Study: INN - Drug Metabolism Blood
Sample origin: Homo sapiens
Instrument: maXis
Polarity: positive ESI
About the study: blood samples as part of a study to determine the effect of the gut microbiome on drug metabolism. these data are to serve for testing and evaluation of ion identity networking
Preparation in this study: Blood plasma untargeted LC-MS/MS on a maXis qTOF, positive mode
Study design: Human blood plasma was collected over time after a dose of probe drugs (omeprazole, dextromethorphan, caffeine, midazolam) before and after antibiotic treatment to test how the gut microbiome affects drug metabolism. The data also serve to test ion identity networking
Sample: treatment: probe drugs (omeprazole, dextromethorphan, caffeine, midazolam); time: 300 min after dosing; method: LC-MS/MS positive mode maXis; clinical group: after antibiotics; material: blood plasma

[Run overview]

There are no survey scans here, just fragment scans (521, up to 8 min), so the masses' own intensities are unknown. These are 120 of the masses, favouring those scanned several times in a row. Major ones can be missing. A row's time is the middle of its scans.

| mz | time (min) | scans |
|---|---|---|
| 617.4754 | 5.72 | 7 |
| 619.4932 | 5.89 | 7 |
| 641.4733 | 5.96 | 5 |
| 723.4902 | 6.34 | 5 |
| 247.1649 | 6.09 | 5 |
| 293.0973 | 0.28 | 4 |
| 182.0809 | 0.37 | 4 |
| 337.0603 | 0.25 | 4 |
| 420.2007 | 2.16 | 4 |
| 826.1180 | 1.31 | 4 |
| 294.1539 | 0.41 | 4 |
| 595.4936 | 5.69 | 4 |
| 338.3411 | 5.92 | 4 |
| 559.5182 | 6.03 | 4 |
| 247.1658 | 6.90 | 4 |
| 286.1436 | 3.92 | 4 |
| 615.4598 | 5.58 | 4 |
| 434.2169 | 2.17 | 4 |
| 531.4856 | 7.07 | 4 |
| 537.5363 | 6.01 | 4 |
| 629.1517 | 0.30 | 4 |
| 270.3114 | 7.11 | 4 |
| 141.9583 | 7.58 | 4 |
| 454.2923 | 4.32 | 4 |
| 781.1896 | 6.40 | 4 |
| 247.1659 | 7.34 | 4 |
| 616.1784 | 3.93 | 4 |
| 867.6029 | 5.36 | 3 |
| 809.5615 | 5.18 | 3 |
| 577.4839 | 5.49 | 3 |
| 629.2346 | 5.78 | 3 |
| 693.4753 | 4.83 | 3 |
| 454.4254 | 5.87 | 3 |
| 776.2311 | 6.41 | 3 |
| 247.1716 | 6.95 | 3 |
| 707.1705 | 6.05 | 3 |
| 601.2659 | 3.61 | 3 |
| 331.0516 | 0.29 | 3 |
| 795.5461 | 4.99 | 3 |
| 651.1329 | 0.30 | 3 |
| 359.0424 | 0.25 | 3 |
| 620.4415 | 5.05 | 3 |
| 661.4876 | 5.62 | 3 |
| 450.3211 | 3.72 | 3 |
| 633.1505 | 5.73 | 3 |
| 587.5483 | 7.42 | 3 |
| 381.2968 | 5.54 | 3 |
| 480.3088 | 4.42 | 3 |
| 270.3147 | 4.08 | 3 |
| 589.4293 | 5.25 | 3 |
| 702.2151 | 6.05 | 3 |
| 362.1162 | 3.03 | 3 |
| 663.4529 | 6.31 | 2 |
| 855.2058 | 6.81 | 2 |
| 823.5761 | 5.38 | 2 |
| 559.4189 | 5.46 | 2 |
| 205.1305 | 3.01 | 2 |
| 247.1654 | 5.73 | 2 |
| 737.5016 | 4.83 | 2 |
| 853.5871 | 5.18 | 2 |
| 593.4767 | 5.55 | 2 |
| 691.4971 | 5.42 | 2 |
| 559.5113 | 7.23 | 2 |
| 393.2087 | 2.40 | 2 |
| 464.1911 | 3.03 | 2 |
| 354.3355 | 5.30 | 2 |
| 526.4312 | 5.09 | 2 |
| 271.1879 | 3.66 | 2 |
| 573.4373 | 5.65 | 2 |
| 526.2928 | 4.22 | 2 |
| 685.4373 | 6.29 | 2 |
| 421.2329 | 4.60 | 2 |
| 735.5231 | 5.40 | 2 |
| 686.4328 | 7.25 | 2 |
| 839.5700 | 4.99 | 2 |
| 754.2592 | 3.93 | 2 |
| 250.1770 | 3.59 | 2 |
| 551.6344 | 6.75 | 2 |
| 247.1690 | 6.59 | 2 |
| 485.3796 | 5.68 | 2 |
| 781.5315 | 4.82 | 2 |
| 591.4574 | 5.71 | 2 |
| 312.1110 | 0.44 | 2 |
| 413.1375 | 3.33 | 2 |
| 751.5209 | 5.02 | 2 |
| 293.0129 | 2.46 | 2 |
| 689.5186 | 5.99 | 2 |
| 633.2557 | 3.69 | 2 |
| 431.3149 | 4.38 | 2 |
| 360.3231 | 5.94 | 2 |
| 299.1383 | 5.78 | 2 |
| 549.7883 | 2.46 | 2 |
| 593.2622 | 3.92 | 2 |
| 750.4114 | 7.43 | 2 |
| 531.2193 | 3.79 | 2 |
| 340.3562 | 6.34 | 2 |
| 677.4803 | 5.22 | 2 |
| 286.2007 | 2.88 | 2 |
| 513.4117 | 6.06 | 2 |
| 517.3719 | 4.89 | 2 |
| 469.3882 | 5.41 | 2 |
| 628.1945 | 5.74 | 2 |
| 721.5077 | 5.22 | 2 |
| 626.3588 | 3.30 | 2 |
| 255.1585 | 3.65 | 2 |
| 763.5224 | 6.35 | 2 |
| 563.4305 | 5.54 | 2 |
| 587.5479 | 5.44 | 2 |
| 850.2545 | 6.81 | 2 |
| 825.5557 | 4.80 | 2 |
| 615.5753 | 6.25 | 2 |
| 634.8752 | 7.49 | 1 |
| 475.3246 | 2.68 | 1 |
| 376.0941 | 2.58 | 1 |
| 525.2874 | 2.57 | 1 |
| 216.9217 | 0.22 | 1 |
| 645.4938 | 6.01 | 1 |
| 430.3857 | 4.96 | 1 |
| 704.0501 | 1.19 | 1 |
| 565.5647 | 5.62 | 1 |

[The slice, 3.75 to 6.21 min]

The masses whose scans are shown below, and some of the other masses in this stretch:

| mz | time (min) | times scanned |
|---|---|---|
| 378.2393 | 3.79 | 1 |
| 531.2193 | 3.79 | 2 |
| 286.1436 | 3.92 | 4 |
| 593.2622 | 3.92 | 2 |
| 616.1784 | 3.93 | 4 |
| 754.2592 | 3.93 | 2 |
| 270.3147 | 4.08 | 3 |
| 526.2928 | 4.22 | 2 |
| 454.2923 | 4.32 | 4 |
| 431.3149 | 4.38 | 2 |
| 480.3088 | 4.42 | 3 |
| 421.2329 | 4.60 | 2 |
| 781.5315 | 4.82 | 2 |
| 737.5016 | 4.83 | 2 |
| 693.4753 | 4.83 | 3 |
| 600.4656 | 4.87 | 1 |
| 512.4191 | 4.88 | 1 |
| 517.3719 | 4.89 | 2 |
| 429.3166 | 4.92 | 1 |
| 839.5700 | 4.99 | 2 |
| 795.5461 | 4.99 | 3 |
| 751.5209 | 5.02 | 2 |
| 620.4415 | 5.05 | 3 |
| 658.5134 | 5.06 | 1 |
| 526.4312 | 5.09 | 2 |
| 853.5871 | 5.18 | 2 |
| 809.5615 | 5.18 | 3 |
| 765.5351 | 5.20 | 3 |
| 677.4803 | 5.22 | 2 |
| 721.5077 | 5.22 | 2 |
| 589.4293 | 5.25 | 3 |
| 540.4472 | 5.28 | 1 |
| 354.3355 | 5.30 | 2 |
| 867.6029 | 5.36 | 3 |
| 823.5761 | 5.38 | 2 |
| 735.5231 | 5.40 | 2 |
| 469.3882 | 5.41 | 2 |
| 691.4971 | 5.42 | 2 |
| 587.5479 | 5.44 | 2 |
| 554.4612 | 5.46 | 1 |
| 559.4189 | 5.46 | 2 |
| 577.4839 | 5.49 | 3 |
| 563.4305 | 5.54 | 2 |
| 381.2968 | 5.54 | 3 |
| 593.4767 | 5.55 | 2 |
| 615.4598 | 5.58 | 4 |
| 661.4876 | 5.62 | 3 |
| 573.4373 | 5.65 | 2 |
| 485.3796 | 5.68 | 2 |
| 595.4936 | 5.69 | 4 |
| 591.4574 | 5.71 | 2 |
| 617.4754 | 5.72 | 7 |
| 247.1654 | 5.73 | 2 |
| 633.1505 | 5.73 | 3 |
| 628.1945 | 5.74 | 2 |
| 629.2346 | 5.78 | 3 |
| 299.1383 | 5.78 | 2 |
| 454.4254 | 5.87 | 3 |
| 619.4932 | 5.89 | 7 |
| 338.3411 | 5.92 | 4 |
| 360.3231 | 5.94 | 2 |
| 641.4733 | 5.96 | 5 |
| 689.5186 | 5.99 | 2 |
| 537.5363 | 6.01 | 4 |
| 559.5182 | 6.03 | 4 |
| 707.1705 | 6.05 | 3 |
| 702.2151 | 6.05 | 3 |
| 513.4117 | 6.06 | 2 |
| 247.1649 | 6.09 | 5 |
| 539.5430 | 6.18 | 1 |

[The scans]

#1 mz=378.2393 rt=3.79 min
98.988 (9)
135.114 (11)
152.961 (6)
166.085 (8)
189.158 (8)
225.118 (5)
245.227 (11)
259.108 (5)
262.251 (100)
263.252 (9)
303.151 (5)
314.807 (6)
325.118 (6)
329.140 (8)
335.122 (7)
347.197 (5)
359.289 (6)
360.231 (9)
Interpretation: Composition C18H37NO5P+; not identified further.

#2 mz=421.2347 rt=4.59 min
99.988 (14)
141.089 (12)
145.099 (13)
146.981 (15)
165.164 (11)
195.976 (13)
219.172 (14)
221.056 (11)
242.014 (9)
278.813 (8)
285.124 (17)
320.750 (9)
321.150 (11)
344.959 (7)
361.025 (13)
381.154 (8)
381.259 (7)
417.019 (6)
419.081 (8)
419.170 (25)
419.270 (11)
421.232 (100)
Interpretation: Best ion formula, uncertain: C18H39NaO7P+.

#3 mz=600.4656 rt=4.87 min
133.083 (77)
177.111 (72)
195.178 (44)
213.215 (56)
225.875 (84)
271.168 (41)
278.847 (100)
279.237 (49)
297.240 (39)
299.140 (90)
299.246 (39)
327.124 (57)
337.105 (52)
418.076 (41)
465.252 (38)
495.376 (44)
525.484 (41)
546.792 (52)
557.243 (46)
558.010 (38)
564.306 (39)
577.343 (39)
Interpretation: Best ion formula, uncertain: C30H66NO10+. Much of the strong signal is not assigned to this ion.

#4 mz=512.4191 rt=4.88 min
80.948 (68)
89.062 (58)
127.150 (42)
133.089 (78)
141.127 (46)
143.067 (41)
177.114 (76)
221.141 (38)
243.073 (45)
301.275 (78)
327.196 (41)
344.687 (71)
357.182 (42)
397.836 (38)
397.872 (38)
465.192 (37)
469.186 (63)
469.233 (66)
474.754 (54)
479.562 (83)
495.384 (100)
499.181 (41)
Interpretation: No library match. No formula scored well. Fragments with one fitting formula: 127.150 C9H19+, 89.062 C4H9O2+.

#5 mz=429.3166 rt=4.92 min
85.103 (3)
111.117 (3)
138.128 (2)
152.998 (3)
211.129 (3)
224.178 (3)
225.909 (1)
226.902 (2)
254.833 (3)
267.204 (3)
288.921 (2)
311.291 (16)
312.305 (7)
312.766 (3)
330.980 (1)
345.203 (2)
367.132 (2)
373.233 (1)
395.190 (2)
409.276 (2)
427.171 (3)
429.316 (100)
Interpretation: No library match. No formula scored well. Fragments with one fitting formula: 138.128 C9H16N+, 111.117 C8H15+, 85.103 C6H13+.

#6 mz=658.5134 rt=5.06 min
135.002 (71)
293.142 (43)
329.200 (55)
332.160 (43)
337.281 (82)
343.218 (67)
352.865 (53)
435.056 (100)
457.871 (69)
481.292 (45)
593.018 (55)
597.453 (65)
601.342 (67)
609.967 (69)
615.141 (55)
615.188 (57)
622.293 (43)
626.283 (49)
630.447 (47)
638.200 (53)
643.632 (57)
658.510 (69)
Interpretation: Best ion formula, uncertain: C37H73NO6P+. This ion alone may not settle the call. Much of the strong signal is not assigned to this ion.

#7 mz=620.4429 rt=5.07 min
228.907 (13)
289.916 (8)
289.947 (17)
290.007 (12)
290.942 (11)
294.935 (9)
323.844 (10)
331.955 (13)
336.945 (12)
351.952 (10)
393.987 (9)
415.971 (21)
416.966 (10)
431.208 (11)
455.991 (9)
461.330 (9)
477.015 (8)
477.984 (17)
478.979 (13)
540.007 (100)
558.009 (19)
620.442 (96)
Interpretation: Best ion formula, uncertain: C32H62NO10+. This spectrum alone may not be enough to confirm it.

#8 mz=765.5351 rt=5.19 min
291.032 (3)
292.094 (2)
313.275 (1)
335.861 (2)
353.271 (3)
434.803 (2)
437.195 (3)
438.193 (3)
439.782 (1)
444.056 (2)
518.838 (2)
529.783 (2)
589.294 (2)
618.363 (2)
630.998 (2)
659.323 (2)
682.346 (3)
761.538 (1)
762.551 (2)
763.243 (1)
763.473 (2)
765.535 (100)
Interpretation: Best ion formula, uncertain: C42H79NaO8P+. This ion alone may not settle the call.

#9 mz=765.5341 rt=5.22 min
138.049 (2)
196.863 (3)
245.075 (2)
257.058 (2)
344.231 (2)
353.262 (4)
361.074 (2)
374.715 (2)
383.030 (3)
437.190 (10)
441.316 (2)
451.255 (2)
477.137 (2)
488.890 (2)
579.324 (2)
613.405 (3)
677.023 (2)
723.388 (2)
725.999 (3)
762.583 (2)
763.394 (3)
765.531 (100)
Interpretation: Best ion formula, uncertain: C42H79NaO8P+. This ion alone may not settle the call.

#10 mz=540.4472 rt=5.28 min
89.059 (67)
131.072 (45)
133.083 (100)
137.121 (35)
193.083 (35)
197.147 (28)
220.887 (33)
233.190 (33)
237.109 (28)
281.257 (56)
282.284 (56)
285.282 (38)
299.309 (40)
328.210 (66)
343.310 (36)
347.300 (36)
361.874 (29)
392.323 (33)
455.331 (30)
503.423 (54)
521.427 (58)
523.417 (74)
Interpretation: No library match. No formula scored well. Neutral losses: NH3 to 523.417. Fragments with one fitting formula: 89.059 C4H9O2+.

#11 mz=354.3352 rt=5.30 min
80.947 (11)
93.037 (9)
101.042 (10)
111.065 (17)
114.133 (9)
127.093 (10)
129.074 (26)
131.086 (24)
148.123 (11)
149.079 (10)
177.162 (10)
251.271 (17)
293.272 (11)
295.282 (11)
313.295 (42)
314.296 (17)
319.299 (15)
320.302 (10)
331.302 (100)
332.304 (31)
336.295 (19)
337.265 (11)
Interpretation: Composition C22H44NO2+; not identified further. This scan alone may not settle the call. Much of the strong signal is not assigned to this ion.

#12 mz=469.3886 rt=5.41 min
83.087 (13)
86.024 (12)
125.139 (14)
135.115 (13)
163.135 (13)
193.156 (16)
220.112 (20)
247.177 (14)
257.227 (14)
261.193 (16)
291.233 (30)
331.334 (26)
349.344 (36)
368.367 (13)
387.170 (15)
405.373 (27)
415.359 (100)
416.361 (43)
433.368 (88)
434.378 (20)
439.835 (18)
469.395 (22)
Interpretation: Best ion formula, uncertain: C28H53O5+. This scan alone may not settle the call. Estimated probability 0.77.
Peak formulas, by exact mass: 83.087 = C6H11+; 163.135 = C8H19O3+; 257.227 = C19H29+; 331.334 = C24H43+; 349.344 = C24H45O+; 405.373 = C27H49O2+ (loss of CH2O2 + H2O); 415.359 = C28H47O2+ (loss of 3 H2O); 433.368 = C28H49O3+ (loss of 2 H2O)

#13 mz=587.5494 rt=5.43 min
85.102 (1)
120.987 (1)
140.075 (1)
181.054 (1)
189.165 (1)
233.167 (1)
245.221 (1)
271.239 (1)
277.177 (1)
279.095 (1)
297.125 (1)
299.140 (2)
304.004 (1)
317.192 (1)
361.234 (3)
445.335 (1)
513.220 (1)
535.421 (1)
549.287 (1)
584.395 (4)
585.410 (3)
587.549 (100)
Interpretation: Composition C36H72N2NaO2+; not identified further. This ion alone may not settle the call.

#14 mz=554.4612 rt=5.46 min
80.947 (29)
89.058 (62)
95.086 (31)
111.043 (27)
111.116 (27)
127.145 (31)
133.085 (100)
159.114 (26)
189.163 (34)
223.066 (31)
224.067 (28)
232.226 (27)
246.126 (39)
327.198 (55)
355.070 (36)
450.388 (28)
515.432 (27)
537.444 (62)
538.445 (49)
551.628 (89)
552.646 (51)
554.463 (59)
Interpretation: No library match. No formula scored well. Fragments with one fitting formula: 111.116 C8H15+, 89.058 C4H9O2+.

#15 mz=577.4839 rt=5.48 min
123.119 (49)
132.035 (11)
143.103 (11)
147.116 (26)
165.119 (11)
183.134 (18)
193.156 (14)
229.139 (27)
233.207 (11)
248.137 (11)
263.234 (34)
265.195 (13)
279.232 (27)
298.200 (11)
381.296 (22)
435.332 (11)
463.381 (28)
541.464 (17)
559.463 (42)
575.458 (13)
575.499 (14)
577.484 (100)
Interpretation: Composition C36H65O5+; not identified further. This scan alone may not settle the call.

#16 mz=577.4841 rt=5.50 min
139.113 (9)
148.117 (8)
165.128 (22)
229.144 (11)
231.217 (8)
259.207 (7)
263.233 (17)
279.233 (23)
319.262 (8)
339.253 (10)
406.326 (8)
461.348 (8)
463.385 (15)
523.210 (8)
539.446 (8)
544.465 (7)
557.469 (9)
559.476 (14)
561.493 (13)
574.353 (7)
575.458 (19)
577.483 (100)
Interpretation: Best ion formula, uncertain: C36H65O5+.

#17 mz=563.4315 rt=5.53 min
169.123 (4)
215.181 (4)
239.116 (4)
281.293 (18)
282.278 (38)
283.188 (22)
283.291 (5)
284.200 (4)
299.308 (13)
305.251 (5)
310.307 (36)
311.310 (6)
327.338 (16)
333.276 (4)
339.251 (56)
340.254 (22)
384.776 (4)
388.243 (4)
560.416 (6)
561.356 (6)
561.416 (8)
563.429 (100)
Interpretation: Best ion formula, uncertain: C32H60NaO6+. This scan alone may not settle the call.

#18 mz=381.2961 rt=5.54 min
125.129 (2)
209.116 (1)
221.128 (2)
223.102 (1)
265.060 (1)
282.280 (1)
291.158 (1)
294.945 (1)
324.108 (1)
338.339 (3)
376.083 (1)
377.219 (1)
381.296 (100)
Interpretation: Composition C21H42NaO4+; not identified further. This ion alone may not settle the call.

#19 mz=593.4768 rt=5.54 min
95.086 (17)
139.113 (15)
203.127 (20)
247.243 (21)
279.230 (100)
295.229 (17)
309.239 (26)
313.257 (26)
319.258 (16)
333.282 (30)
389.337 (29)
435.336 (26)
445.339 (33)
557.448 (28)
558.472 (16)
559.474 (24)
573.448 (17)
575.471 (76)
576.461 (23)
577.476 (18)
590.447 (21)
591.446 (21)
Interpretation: Best ion formula, uncertain: C36H65O6+.

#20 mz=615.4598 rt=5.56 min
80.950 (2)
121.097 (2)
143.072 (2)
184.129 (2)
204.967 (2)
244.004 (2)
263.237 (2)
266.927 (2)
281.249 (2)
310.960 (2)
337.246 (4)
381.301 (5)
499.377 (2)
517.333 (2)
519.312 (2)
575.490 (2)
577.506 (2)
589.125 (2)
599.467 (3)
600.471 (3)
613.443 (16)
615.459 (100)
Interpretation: Best ion formula, uncertain: C36H64NaO6+. This scan alone may not settle the call.

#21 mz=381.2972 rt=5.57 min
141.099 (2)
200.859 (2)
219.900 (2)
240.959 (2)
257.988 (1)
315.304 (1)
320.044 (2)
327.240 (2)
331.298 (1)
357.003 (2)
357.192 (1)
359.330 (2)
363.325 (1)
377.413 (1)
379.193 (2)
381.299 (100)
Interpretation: Composition C21H42NaO4+; not identified further. This ion alone may not settle the call.

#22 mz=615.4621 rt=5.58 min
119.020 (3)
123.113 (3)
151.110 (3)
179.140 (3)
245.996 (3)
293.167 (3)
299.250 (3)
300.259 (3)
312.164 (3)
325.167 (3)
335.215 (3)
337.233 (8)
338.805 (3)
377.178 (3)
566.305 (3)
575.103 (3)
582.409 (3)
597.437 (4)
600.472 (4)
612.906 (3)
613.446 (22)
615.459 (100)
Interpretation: Best ion formula, uncertain: C36H64NaO6+. This scan alone may not settle the call.

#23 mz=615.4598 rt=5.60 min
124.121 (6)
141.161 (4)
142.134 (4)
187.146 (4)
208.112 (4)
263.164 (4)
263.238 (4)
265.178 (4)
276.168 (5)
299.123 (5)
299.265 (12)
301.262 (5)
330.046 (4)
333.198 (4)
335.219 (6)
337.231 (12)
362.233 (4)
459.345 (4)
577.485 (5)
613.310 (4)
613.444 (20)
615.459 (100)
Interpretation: Best ion formula, uncertain: C36H64NaO6+. This scan alone may not settle the call.

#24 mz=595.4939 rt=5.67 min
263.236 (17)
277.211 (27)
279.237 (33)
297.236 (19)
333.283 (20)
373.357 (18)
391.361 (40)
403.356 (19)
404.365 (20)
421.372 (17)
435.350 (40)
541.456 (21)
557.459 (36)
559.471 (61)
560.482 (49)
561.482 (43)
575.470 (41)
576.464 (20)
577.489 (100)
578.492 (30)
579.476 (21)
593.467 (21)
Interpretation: Best ion formula, uncertain: C36H67O6+. Estimated probability 0.54.
Peak formulas, by exact mass: 263.236 = C18H31O+; 391.361 = C26H47O2+; 403.356 = C27H47O2+; 421.372 = C27H49O3+; 435.350 = C27H47O4+; 541.456 = C36H61O3+ (loss of 3 H2O); 559.471 = C36H63O4+ (loss of 2 H2O); 577.489 = C36H65O5+ (loss of H2O)

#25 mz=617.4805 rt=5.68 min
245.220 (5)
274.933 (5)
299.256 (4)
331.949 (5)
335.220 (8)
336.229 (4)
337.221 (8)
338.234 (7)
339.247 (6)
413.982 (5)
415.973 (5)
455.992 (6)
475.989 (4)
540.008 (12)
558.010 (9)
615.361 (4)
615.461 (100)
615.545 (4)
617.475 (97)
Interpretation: Best ion formula, uncertain: C36H66NaO6+. This scan alone may not settle the call.

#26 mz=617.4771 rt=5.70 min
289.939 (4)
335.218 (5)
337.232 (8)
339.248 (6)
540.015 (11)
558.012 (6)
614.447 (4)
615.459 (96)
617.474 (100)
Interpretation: Best ion formula, uncertain: C36H66NaO6+. This scan alone may not settle the call.

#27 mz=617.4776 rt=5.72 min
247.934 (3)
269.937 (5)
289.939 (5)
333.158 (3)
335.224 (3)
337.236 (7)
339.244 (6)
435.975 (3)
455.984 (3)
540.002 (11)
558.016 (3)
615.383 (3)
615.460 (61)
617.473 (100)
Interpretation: Best ion formula, uncertain: C36H66NaO6+.

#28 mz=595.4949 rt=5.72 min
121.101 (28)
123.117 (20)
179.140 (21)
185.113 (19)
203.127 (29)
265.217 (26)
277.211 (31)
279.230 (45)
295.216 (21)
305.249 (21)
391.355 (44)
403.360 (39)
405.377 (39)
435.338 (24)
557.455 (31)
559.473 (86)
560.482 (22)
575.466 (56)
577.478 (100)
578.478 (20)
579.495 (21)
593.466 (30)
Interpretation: Best ion formula, uncertain: C36H67O6+. Estimated probability 0.72.
Peak formulas, by exact mass: 121.101 = C9H13+; 123.117 = C9H15+; 203.127 = C10H19O4+; 265.217 = C17H29O2+; 279.230 = C18H31O2+; 305.249 = C20H33O2+; 391.355 = C26H47O2+; 403.360 = C27H47O2+; 405.377 = C27H49O2+; 559.473 = C36H63O4+ (loss of 2 H2O); 577.478 = C36H65O5+ (loss of H2O)

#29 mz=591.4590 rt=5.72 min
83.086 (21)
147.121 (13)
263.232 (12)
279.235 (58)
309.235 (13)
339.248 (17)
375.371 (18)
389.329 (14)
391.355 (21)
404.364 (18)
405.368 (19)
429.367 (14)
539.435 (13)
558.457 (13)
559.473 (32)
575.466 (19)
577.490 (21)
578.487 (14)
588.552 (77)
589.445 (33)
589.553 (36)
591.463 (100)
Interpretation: Best ion formula, uncertain: C36H63O6+. This scan alone may not settle the call.

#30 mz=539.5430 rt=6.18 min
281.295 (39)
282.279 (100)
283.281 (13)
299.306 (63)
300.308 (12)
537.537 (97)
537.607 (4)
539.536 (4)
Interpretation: Best ion formula, uncertain: C34H69N2O2+. What was isolated is the M+2 isotope of that ion. Estimated probability 0.66.

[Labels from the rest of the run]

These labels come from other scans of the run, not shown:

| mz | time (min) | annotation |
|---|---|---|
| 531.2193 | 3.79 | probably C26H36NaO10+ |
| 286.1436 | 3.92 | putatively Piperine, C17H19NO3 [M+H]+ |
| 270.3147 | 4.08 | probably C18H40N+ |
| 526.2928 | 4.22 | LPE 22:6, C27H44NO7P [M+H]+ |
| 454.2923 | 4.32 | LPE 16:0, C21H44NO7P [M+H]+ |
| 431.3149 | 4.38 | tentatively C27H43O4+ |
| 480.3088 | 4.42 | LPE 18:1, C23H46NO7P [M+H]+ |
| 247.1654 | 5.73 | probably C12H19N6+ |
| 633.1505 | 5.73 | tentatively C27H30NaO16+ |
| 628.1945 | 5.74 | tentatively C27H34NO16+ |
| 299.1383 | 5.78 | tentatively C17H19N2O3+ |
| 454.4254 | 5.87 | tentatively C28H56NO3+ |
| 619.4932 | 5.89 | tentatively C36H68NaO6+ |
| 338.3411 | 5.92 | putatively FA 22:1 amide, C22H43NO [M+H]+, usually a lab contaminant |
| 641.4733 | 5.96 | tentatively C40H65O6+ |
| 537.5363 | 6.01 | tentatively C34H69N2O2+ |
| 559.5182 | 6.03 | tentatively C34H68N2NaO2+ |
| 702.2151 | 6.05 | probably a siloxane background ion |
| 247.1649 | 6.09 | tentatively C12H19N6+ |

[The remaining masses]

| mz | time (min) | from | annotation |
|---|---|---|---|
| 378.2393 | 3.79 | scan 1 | probably C18H37NO5P+ |
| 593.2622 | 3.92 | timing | probably [2M+Na]+ of the molecule that gives 286.1436 (putatively Piperine) |
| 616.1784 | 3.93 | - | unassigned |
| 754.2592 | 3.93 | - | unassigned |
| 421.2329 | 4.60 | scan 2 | tentatively C18H39NaO7P+ |
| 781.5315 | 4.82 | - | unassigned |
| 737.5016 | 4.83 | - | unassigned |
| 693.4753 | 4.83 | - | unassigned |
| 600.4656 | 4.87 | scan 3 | tentatively C30H66NO10+ (the spectrum may be mixed) |
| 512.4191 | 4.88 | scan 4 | unassigned |
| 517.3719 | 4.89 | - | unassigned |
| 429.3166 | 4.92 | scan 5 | unassigned |
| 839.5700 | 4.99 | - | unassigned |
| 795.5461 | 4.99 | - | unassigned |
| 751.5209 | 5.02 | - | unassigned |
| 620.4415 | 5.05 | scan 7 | tentatively C32H62NO10+ |
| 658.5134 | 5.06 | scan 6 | tentatively C37H73NO6P+ (the spectrum may be mixed) |
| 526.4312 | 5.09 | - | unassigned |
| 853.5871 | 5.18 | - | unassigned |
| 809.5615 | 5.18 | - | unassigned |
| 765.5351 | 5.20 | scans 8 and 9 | tentatively C42H79NaO8P+ |
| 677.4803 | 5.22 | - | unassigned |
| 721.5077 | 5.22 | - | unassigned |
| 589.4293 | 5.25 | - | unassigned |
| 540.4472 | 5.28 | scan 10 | unassigned |
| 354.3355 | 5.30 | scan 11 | probably C22H44NO2+ (the spectrum may be mixed) |
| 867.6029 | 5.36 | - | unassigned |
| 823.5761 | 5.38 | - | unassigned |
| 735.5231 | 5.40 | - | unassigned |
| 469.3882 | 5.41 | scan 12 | tentatively C28H53O5+ |
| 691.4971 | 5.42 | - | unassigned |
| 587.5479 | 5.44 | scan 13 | probably C36H72N2NaO2+ |
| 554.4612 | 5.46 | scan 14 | unassigned |
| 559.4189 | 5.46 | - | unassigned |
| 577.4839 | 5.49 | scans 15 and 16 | probably C36H65O5+ |
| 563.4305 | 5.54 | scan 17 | tentatively C32H60NaO6+ |
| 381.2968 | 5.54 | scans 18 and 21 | probably C21H42NaO4+ |
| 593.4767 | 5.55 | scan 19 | tentatively C36H65O6+ |
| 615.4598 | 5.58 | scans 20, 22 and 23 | tentatively C36H64NaO6+ |
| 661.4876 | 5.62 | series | probably a PEG-type polymer or detergent, in a series 44.026 Da apart in neutral mass |
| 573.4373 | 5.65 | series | probably a PEG-type polymer or detergent, in a series 44.026 Da apart in neutral mass |
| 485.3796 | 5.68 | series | probably a PEG-type polymer or detergent, in a series 44.026 Da apart in neutral mass |
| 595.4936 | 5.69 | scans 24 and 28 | tentatively C36H67O6+ |
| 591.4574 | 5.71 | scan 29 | tentatively C36H63O6+ |
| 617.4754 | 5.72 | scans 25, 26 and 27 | tentatively C36H66NaO6+ |
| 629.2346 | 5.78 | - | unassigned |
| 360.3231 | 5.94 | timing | probably [M+Na]+ of the molecule that gives 338.3411 (putatively FA 22:1 amide), usually a lab contaminant |
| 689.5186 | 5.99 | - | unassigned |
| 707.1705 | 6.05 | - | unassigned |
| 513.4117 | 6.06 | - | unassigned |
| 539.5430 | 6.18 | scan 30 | perhaps an isotope peak of C34H69N2O2+ |

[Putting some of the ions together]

- At 3.92 min, 2 masses probably come from one molecule, putatively Piperine (C17H19NO3): 286.1436 [M+H]+ and 593.2622 [2M+Na]+.
- At 5.92 min, 2 masses probably come from one molecule, putatively FA 22:1 amide (C22H43NO), usually a lab contaminant: 338.3411 [M+H]+ and 360.3231 [M+Na]+.